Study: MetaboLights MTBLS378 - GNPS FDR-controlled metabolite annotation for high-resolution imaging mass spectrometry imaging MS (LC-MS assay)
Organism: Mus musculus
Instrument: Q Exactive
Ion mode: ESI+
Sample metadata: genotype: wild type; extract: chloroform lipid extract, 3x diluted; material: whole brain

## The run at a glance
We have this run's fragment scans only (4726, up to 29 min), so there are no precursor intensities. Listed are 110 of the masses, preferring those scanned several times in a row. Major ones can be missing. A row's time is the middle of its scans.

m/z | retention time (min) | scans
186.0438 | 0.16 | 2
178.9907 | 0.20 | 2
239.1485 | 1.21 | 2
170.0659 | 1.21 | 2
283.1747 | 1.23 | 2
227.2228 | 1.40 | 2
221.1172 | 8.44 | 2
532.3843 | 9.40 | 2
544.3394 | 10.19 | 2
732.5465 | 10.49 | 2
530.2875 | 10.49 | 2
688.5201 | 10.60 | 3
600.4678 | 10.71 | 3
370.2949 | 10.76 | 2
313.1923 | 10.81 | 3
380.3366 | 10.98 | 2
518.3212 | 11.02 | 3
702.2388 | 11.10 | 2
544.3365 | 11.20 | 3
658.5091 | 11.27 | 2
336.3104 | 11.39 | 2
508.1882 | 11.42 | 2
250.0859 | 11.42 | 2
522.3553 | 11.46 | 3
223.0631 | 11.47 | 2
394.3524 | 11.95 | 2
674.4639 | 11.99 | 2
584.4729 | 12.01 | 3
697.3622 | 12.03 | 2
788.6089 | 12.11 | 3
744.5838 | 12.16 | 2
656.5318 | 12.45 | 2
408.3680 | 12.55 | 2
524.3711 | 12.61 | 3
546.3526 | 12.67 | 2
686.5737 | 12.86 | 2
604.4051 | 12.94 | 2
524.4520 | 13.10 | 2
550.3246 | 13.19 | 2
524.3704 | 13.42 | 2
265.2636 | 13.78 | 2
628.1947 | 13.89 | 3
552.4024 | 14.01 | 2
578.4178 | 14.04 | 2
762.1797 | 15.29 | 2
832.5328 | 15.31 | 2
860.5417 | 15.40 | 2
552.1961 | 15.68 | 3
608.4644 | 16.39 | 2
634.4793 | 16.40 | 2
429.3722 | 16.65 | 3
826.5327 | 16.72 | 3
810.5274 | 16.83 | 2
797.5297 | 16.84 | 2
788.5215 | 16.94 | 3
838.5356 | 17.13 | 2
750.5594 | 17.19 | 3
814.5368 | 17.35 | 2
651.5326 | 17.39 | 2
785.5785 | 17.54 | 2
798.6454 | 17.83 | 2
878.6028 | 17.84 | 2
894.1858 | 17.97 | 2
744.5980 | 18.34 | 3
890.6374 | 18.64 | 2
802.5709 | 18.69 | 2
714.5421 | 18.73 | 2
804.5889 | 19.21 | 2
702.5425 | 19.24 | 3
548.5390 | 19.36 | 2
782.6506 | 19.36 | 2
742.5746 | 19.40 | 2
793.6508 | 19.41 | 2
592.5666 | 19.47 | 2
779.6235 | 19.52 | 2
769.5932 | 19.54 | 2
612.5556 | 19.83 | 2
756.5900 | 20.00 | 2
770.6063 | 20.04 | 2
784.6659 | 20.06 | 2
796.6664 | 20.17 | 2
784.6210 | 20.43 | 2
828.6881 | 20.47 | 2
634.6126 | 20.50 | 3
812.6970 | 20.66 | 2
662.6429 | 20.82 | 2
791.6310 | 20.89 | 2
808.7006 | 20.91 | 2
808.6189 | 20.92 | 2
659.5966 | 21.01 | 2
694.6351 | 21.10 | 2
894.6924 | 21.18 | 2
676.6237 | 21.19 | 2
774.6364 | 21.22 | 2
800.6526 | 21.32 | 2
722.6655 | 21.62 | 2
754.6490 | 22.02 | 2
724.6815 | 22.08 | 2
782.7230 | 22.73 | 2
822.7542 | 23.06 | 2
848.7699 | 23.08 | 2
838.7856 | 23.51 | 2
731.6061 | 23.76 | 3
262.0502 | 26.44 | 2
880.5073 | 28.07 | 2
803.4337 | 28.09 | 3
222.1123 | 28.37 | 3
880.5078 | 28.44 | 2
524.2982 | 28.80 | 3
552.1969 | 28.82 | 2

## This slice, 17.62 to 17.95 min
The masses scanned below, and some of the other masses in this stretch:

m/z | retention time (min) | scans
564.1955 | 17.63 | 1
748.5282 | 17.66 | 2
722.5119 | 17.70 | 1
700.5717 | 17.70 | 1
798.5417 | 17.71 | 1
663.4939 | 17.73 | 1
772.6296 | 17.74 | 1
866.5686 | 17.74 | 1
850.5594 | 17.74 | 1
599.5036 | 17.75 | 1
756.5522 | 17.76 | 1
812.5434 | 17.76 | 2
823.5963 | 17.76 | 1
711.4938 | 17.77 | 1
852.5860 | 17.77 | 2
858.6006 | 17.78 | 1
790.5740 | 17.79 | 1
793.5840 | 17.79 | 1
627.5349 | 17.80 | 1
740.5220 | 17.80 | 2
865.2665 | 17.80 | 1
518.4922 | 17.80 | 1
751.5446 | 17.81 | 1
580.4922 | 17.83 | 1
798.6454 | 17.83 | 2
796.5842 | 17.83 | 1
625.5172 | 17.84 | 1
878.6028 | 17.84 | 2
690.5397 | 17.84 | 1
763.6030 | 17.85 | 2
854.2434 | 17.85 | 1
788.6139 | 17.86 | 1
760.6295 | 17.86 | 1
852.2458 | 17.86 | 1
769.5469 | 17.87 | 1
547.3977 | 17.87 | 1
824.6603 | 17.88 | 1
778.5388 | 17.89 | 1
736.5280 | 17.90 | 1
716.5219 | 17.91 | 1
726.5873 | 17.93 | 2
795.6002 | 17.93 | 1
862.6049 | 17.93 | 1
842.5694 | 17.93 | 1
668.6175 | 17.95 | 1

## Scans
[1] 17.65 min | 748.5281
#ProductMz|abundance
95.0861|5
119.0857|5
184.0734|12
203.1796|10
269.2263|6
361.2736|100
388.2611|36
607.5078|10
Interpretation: Ion formula C43H75NO7P+; adduct and structure open. (p = 0.96)

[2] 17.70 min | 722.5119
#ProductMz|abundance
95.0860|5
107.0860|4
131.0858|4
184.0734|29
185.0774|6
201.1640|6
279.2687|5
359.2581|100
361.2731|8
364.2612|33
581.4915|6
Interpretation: Ion formula C41H73NO7P+; adduct and structure open. (p = 1.00) Likely class: Glycerophospholipids.

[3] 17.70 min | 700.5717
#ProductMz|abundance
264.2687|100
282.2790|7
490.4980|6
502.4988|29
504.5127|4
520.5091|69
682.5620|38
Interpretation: hexosylceramide; HexCer 18:1;O2/16:0; C40H77NO8; [M+H]+.

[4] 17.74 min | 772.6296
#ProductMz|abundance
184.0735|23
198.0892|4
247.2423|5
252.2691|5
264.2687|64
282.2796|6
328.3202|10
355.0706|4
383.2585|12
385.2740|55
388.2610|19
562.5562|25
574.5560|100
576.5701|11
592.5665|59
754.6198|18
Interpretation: Peaks explained: 592.5665 C38H74NO3+, 574.5560 C38H72NO2+, 385.2740 C25H37O3+, 264.2687 C18H34N+. [M+H]+ of HexCer 38:1;O3, C44H85NO9. (p = 0.91)

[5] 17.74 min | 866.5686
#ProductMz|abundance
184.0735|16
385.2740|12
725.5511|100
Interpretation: Ion formula C51H81NO8P+; adduct and structure open. (p = 0.94) Likely class: Glycerophospholipids.

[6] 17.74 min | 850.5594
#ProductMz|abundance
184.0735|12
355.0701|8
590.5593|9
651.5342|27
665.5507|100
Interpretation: Level 3: PS 41:6 | C47H80NO10P | [M+H]+.

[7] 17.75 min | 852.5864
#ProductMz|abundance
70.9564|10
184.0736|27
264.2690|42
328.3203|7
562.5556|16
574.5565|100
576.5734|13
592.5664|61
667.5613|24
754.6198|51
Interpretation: Assigned ions: 754.6198 C44H84NO8+, 592.5664 C38H74NO3+, 574.5565 C38H72NO2+, 264.2690 C18H34N+. Ion C44H86NO12S+, likely [M+H]+ of C44H85NO12S; structure open. (p = 0.92) Likely class: Sphingolipids.

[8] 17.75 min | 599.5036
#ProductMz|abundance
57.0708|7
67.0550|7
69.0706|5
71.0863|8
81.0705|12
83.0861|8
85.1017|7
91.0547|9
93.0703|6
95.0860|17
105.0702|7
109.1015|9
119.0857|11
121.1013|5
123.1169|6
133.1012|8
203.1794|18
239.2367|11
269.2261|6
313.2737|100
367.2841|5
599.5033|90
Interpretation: Tentative composition C39H67O4+. (p = 0.88) Likely class: Glycerolipids.

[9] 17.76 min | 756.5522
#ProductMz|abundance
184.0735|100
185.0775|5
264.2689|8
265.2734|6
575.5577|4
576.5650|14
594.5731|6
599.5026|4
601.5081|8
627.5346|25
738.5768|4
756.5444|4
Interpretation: [M+H]+ of PC 34:3, C42H78NO8P (rule-based lipid annotation). Only the total of carbons and double bonds is known.

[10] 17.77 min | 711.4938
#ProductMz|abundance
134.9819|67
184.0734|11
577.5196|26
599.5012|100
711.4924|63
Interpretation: Assigned product ions: 599.5012 C37H68NaO4+, 577.5196 C37H69O4+, 134.9819 CH5NaO4P+. Ion C38H73NaO8P+, likely [M+Na]+ of C38H73O8P; structure open. (p = 0.92).
Candidates for C38H73O8P [M+Na]+, with the chance of each: CCCCCCCCC=CCCCCCCCC(=O)OC(COC(=O)CCCCCCCCCCCCCCC)COP(=O)(O)OC 0.22; CCCCCCCCC=CCCCCCCCCCC(=O)OC(COC(=O)CCCCCCCCCCCCC)COP(=O)(O)OC 0.06; CCCCCCCCCC=CCCCCCCCC(=O)OC(COC(=O)CCCCCCCCCCCCCC)COP(=O)(O)OC 0.06; CCCCCCCCC=CCCCCCCCCCCCC(=O)OC(COC(=O)CCCCCCCCCCC)COP(=O)(O)OC 0.05; CCCCCCC=CCCCCCCCC(=O)OC(COC(=O)CCCCCCCCCCCCCCCCC)COP(=O)(O)OC 0.04; something else 0.57

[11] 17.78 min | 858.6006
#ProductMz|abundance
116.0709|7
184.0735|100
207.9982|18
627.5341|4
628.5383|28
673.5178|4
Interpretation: [M+H]+ of PC 42:8, C50H84NO8P (rule-based lipid annotation). Sum composition; the individual chains are not resolved.

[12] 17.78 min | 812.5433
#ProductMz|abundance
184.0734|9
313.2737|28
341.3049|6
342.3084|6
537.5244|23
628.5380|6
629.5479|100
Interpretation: Ion formula C44H79NO10P+; adduct and structure open. (p = 0.95) Likely class: Glycerophospholipids.

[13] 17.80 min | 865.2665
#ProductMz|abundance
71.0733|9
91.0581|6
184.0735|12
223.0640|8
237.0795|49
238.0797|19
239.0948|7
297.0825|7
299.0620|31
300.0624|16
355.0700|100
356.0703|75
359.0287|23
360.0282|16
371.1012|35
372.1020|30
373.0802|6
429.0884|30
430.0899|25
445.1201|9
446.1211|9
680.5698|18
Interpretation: Likely siloxane background ion. (p = 0.95)

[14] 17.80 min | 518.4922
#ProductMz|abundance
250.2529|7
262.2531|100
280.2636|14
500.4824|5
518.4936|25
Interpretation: Fragments: 280.2636 C18H34NO+, 262.2531 C18H32N+. Ion formula C34H64NO2+; adduct and structure open. (p = 1.00)

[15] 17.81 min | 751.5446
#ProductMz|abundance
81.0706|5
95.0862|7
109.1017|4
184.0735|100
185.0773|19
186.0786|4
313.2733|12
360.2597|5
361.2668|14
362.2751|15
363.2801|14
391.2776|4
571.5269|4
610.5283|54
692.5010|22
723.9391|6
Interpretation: Low-mass fragments fit 95.0862 C7H11+, 81.0706 C6H9+. No confident formula. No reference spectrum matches.

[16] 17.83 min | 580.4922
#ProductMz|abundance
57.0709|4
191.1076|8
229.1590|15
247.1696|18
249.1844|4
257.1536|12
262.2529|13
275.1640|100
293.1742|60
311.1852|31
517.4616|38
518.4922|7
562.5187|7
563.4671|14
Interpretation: Assigned ions: 517.4616 C34H61O3+, 311.1852 C17H27O5+, 293.1742 C17H25O4+, 275.1640 C17H23O3+. Ion C35H66NO5+, likely [M+NH4]+ of C35H62O5; structure open. (p = 0.84)

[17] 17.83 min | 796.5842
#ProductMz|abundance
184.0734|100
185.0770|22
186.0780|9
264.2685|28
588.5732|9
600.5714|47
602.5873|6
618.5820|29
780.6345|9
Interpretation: Ion formula C45H83NO8P+; adduct and structure open. (p = 1.00) Likely class: Glycerophospholipids.

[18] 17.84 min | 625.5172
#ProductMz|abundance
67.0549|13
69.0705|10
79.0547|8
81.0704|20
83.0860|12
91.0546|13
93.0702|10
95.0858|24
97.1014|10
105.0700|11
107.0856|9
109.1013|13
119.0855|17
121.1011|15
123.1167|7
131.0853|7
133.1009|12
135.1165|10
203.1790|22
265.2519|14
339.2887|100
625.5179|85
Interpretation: Fragments: 339.2887 C21H39O3+, 95.0858 C7H11+. Ion C41H69O4+, likely [M+H-H2O]+ of C41H70O5; structure open. (p = 0.97)

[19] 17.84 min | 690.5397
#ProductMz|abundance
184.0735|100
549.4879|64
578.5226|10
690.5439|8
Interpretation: Level 3: PC O-30:1 | C38H76NO7P | [M+H]+.

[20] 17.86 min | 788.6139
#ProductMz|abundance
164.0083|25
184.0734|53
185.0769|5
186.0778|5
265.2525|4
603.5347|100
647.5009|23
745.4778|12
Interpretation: Fragments: 647.5009 C36H72O7P+, 603.5347 C39H71O4+, 265.2525 C18H33O+. Lipid: PC 36:1 (C44H86NO8P, [M+H]+). Sum composition; the individual chains are not resolved.

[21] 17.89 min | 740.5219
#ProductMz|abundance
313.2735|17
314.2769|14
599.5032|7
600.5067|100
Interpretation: Ion formula C41H75NO8P+; adduct and structure open.

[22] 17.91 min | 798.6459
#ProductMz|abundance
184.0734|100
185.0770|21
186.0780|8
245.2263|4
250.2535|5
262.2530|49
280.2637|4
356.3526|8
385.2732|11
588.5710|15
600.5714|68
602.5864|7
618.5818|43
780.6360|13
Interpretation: Precursor loses H2O to 780.6360, C6H12O6 to 618.5818. No confident formula. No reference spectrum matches.

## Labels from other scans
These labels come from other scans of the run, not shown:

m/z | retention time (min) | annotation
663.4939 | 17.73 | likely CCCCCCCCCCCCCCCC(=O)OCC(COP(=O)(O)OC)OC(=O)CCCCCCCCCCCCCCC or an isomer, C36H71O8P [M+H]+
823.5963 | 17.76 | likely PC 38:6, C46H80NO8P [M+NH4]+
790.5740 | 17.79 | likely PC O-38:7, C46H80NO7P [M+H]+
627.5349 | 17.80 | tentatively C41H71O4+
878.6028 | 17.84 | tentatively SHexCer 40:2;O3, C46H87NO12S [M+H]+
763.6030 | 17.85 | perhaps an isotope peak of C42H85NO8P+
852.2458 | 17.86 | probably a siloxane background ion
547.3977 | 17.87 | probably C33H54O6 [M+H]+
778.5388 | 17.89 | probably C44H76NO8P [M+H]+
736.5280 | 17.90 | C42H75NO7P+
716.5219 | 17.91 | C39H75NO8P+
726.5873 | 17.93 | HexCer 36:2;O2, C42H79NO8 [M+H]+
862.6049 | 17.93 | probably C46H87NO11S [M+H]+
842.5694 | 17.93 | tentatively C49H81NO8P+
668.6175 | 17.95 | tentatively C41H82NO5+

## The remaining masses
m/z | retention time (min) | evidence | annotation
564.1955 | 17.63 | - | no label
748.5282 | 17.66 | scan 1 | C43H75NO7P+
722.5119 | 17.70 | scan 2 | C41H73NO7P+
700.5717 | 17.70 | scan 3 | HexCer 18:1;O2/16:0, C40H77NO8 [M+H]+
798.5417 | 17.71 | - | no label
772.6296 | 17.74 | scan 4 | HexCer 38:1;O3, C44H85NO9 [M+H]+
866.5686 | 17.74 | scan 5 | C51H81NO8P+
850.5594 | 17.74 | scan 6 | PS 41:6, C47H80NO10P [M+H]+
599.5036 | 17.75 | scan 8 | tentatively C39H67O4+
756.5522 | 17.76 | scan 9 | PC 34:3, C42H78NO8P [M+H]+
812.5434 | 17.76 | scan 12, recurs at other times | C44H79NO10P+ (perhaps background, or a peak's tail)
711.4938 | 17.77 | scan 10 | probably C38H73O8P [M+Na]+
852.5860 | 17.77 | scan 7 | probably C44H85NO12S [M+H]+
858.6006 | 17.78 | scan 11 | PC 42:8, C50H84NO8P [M+H]+
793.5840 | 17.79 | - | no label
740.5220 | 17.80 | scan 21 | probably C41H75NO8P+
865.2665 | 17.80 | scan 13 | probably a siloxane background ion
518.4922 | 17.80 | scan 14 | C34H64NO2+
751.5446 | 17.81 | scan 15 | no label
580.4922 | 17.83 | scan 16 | probably C35H62O5 [M+NH4]+
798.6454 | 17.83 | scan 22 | no label
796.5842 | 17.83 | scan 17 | C45H83NO8P+
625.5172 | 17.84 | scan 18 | probably C41H70O5 [M+H-H2O]+
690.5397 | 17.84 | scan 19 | PC O-30:1, C38H76NO7P [M+H]+
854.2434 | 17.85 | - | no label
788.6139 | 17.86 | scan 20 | PC 36:1, C44H86NO8P [M+H]+
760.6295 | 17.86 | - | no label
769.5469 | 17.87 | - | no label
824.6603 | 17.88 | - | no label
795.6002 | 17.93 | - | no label